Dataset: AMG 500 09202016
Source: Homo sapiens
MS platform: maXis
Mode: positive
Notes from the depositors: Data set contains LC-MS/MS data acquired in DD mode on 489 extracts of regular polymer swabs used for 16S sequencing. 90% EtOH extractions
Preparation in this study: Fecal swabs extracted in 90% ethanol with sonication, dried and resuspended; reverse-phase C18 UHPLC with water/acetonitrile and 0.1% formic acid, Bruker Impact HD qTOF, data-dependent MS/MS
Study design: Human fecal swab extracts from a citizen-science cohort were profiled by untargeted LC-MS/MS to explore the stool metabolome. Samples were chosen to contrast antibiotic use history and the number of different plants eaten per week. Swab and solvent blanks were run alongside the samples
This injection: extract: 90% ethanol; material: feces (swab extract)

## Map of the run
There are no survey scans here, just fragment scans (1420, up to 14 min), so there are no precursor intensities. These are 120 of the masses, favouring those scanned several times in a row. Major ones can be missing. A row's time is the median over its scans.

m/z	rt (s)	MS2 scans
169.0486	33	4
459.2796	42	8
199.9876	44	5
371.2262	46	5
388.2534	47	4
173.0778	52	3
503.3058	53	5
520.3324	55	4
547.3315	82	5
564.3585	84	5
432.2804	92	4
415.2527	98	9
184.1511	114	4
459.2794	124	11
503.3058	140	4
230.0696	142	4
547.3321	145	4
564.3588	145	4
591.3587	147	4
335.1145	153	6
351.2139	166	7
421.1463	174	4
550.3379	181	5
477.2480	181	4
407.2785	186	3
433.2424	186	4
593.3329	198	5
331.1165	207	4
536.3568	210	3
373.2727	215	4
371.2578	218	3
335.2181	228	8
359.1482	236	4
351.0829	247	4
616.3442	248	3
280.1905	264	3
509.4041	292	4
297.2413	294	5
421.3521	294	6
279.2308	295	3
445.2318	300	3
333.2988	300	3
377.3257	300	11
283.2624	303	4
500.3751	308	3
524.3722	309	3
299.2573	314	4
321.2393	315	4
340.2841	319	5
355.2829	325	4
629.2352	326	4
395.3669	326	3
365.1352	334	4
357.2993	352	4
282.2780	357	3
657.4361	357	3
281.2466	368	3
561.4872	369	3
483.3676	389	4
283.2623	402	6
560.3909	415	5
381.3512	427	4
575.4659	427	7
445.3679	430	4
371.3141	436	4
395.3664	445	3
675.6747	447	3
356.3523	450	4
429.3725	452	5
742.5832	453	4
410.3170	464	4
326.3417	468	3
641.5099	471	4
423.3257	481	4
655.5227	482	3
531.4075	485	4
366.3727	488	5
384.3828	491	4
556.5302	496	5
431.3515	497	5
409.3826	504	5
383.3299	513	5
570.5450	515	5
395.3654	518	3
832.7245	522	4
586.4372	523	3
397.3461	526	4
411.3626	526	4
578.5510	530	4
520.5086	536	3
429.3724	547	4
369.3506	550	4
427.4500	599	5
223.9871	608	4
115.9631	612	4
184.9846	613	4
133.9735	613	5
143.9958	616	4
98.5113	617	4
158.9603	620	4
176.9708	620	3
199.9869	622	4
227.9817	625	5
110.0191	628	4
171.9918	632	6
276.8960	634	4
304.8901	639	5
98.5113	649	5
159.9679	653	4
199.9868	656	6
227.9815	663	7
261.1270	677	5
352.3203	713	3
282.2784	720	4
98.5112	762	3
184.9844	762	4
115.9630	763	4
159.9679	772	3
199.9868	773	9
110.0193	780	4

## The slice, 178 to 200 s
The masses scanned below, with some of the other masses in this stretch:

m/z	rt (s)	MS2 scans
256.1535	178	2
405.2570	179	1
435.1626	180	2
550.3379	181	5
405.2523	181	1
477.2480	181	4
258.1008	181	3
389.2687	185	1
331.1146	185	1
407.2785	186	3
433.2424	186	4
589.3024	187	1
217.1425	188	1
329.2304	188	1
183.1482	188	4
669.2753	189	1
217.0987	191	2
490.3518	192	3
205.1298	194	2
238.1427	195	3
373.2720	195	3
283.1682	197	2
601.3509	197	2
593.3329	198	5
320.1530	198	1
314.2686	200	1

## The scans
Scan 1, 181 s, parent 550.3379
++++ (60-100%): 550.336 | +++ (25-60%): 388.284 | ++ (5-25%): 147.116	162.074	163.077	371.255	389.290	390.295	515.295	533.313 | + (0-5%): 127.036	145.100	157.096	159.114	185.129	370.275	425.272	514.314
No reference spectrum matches. No confident formula. Precursor loses C6H10O5 to 388.284. Fragments with one fitting formula: 147.116 C11H15+, 145.100 C11H13+.

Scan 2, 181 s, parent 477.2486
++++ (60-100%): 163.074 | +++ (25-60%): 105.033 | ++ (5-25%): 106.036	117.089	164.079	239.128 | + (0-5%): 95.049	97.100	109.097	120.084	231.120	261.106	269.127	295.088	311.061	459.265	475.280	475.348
C26H37O8+; most likely C13H18O4 as [2M+H]+. No structure assigned. Another ion of the same compound would help confirm this. (p = 0.86)

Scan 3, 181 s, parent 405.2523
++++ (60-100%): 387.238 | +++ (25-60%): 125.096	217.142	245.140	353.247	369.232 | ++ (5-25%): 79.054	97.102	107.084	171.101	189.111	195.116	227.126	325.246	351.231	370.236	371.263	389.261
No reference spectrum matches. No confident formula. Precursor loses H2S to 371.263. Fragments with one fitting formula: 171.101 C9H15O3+, 107.084 C8H11+, 79.054 C6H7+.

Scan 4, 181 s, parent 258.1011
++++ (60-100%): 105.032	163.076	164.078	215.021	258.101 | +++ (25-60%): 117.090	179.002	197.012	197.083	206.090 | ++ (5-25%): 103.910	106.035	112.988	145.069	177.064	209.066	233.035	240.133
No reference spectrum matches. No confident formula. Fragments with one fitting formula: 117.090 C6H13O2+.

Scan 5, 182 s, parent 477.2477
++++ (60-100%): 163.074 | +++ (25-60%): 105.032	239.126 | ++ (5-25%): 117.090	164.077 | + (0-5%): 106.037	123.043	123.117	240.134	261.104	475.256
Composition C26H37O8+; not identified further. (p = 0.99)

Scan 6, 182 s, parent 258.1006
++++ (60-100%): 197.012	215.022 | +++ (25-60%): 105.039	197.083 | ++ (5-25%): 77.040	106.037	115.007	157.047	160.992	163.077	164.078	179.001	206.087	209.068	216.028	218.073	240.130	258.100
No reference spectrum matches. No confident formula.

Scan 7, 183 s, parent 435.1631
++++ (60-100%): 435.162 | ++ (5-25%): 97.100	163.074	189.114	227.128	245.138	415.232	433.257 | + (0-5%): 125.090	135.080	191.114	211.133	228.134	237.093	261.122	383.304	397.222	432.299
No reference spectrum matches. No confident formula. Fragments with one fitting formula: 135.080 C9H11O+, 97.100 C7H13+.

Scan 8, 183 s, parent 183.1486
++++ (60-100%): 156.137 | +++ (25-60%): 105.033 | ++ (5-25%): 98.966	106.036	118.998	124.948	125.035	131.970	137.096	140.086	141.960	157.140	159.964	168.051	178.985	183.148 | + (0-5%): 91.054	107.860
C10H19N2O+; most likely C10H18N2O as [M+H]+. No structure assigned. A better scan would help confirm this. (p = 0.86)

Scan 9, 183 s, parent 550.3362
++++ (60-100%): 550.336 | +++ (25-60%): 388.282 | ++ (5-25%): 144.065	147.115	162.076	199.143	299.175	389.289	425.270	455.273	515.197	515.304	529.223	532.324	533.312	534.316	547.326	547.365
Best ion formula, uncertain: C30H48NO8+.

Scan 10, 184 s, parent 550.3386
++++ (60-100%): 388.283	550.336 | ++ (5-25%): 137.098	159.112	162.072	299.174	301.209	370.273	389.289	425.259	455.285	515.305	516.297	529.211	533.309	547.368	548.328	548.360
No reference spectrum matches. No confident formula. Precursor loses NH3 to 533.309, C6H10O5 to 388.283, C6H12O6 to 370.273.

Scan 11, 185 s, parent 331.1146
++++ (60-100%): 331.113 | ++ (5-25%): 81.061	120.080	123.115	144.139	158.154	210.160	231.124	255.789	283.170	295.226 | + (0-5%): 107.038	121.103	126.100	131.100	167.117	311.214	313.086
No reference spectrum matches. No confident formula. Fragments with one fitting formula: 120.080 C8H10N+. Commonly read as 120.080 (phenylalanine immonium), though other structures fit.

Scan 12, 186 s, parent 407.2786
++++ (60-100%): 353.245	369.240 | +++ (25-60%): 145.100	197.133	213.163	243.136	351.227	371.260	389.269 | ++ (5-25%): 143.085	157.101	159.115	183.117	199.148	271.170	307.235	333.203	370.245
Likely 3-alpha-7-beta-12-keto, CC(CCC(=O)O)C1CCC2C3C(O)CC4CC(O)CCC4(C)C3CC(=O)C12C or a close isomer (C24H38O5, [M+H]+).

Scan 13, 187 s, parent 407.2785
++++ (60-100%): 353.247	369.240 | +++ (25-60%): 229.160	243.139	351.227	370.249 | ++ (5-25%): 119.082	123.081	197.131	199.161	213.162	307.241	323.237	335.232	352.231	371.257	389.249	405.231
Composition C24H39O5+; not identified further.

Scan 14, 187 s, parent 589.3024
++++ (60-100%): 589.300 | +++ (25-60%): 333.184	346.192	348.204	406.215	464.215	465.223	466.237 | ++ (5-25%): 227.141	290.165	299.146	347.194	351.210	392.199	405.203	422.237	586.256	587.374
C33H41N4O6+; most likely C33H40N4O6 as [M+H]+. No structure assigned. A better scan would help confirm this. (p = 0.74)

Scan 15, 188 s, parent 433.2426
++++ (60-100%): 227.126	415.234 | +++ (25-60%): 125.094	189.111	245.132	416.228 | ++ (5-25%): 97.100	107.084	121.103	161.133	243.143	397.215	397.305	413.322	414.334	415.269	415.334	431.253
Best ion formula, uncertain: C21H37O9+.

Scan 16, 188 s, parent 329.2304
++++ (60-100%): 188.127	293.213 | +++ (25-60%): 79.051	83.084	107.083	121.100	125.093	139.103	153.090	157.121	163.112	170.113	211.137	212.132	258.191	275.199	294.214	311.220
Best ion formula, uncertain: C18H33O5+. A better scan would help confirm this. Some main peaks are unassigned, so the spectrum may be mixed.

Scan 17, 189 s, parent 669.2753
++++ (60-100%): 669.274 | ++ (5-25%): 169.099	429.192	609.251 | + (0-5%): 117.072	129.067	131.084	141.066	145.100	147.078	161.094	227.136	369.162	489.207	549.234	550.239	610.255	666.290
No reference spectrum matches. No confident formula. Precursor loses C2H4O2 to 609.251, C6H12O6 to 489.207. Fragments with one fitting formula: 145.100 C11H13+, 131.084 C10H11+.

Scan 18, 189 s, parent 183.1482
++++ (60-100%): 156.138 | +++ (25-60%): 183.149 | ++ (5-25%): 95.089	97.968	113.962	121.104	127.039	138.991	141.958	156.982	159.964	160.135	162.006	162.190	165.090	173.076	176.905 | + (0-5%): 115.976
C10H19N2O+; most likely C10H18N2O as [M+H]+. No structure assigned. A better scan would help confirm this. (p = 0.90)

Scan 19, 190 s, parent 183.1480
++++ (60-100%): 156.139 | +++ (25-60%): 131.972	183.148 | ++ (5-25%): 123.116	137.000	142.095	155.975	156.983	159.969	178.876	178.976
Composition C10H19N2O+; not identified further. A better scan would help confirm this.

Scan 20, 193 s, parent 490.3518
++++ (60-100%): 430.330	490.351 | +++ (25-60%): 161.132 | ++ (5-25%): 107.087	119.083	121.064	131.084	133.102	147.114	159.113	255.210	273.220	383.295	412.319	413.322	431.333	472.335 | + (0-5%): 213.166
Composition C29H48NO5+; not identified further. A better scan would help confirm this. (p = 0.93)

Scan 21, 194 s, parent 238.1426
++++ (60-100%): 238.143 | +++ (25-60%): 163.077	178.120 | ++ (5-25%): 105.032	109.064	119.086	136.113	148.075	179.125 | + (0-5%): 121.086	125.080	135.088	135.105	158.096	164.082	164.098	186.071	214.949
C13H20NO3+; most likely C13H19NO3 as [M+H]+. No structure assigned.

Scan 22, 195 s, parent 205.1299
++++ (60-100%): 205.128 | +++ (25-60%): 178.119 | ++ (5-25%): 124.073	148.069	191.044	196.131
Best ion formula, uncertain: C10H18N2NaO+. A better scan would help confirm this.

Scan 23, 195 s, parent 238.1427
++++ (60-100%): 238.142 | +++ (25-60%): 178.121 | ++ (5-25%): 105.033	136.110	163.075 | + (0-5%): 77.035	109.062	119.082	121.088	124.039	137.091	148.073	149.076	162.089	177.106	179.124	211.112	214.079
C13H20NO3+; most likely C13H19NO3 as [M+H]+. No structure assigned. (p = 0.80)

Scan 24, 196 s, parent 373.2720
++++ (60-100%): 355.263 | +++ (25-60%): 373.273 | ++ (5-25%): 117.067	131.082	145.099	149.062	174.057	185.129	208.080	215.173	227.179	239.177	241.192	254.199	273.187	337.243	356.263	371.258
Composition C24H37O3+; not identified further. A better scan would help confirm this.

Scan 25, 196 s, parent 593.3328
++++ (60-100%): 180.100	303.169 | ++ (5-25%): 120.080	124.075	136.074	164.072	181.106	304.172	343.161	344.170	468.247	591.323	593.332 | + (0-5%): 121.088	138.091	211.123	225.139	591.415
Fragments: 303.169 C17H23N2O3+, 180.100 C10H14NO2+. Tentatively Urobilinogen, CCC1=C(C)C(Cc2[nH]c(Cc3[nH]c(CC4NC(=O)C(C)=C4CC)c(C)c3CCC(=O)O)c(CCC(=O)O)c2C)NC1=O (C33H44N4O6, [M+H]+). (p = 0.69).
Ranked candidates for C33H44N4O6 [M+H]+:
Urobilinogen, CCC1=C(C)C(Cc2[nH]c(Cc3[nH]c(CC4NC(=O)C(C)=C4CC)c(C)c3CCC(=O)O)c(CCC(=O)O)c2C)NC1=O (0.69)
CCC1=C(C)C(Cc2[nH]c(Cc3[nH]c(CC4NC(=O)C(CC)=C4C)c(C)c3CCC(=O)O)c(CCC(=O)O)c2C)NC1=O (0.06)
not listed (0.25)

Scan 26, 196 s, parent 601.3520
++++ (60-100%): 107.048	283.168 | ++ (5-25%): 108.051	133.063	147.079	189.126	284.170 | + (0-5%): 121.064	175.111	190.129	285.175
Fragment formulas: 283.168 C19H23O2+, 107.048 C7H7O+. Best ion formula, uncertain: C38H49O6+. (p = 0.80)

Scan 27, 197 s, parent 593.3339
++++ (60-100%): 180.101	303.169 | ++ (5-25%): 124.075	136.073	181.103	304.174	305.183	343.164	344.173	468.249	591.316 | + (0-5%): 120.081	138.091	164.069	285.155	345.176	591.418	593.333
Tentatively Urobilinogen, CCC1=C(C)C(Cc2[nH]c(Cc3[nH]c(CC4NC(=O)C(C)=C4CC)c(C)c3CCC(=O)O)c(CCC(=O)O)c2C)NC1=O (C33H44N4O6, [M+H]+). (p = 0.69). Likely class: Tetrapyrroles and derivatives.
Ranked candidates for C33H44N4O6 [M+H]+:
Urobilinogen, CCC1=C(C)C(Cc2[nH]c(Cc3[nH]c(CC4NC(=O)C(C)=C4CC)c(C)c3CCC(=O)O)c(CCC(=O)O)c2C)NC1=O (0.69)
CCC1=C(C)C(Cc2[nH]c(Cc3[nH]c(CC4NC(=O)C(CC)=C4C)c(C)c3CCC(=O)O)c(CCC(=O)O)c2C)NC1=O (0.06)
not listed (0.25)

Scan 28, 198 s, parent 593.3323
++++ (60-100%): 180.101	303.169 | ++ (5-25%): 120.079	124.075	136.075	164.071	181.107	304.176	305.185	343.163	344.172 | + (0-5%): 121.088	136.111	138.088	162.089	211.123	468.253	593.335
Fragments: 303.169 C17H23N2O3+, 180.101 C10H14NO2+. Tentatively Urobilinogen, CCC1=C(C)C(Cc2[nH]c(Cc3[nH]c(CC4NC(=O)C(C)=C4CC)c(C)c3CCC(=O)O)c(CCC(=O)O)c2C)NC1=O (C33H44N4O6, [M+H]+). (p = 0.69).
Ranked candidates for C33H44N4O6 [M+H]+:
Urobilinogen, CCC1=C(C)C(Cc2[nH]c(Cc3[nH]c(CC4NC(=O)C(C)=C4CC)c(C)c3CCC(=O)O)c(CCC(=O)O)c2C)NC1=O (0.69)
CCC1=C(C)C(Cc2[nH]c(Cc3[nH]c(CC4NC(=O)C(CC)=C4C)c(C)c3CCC(=O)O)c(CCC(=O)O)c2C)NC1=O (0.06)
not listed (0.25)

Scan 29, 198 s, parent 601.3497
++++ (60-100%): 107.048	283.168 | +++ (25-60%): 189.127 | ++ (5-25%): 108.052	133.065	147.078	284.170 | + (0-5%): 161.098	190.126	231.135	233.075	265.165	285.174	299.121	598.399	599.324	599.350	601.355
Peaks explained: 283.168 C19H23O2+, 189.127 C13H17O+, 107.048 C7H7O+. Best ion formula, uncertain: C38H49O6+. (p = 0.80)

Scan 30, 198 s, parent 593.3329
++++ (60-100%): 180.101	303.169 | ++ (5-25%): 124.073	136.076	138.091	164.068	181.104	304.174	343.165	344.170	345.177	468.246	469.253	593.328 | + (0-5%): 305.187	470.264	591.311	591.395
Tentatively Urobilinogen, CCC1=C(C)C(Cc2[nH]c(Cc3[nH]c(CC4NC(=O)C(C)=C4CC)c(C)c3CCC(=O)O)c(CCC(=O)O)c2C)NC1=O (C33H44N4O6, [M+H]+). (p = 0.69).
Ranked candidates for C33H44N4O6 [M+H]+:
Urobilinogen, CCC1=C(C)C(Cc2[nH]c(Cc3[nH]c(CC4NC(=O)C(C)=C4CC)c(C)c3CCC(=O)O)c(CCC(=O)O)c2C)NC1=O (0.69)
CCC1=C(C)C(Cc2[nH]c(Cc3[nH]c(CC4NC(=O)C(CC)=C4C)c(C)c3CCC(=O)O)c(CCC(=O)O)c2C)NC1=O (0.06)
not listed (0.25)

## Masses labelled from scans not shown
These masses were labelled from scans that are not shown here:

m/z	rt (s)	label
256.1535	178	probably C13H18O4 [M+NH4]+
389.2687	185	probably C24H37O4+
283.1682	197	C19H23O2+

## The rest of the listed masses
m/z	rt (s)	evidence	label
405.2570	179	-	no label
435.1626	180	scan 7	no label
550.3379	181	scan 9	tentatively C30H48NO8+
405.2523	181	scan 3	no label
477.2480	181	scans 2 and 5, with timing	probably [2M+H]+ of the molecule that gives 256.1535 (C13H18O4)
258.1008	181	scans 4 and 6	no label
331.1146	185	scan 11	no label
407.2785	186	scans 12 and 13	likely 3-alpha-7-beta-12-keto or an isomer, C24H38O5 [M+H]+
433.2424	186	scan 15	tentatively C21H37O9+
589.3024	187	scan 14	probably C33H40N4O6 [M+H]+
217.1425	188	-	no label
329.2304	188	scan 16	tentatively C18H33O5+ (the spectrum may be mixed)
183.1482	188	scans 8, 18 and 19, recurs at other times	probably C10H18N2O [M+H]+ (perhaps background, or a peak's tail)
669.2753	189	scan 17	no label
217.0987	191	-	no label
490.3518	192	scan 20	probably C29H48NO5+
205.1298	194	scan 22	tentatively C10H18N2NaO+
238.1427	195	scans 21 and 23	probably C13H19NO3 [M+H]+
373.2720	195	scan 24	probably C24H37O3+
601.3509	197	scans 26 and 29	tentatively C38H49O6+
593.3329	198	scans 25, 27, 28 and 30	tentatively Urobilinogen, C33H44N4O6 [M+H]+
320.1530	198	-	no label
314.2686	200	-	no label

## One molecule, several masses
- At 178 s, 2 masses probably come from one molecule, C13H18O4: 256.1535 [M+NH4]+ and 477.2480 [2M+H]+.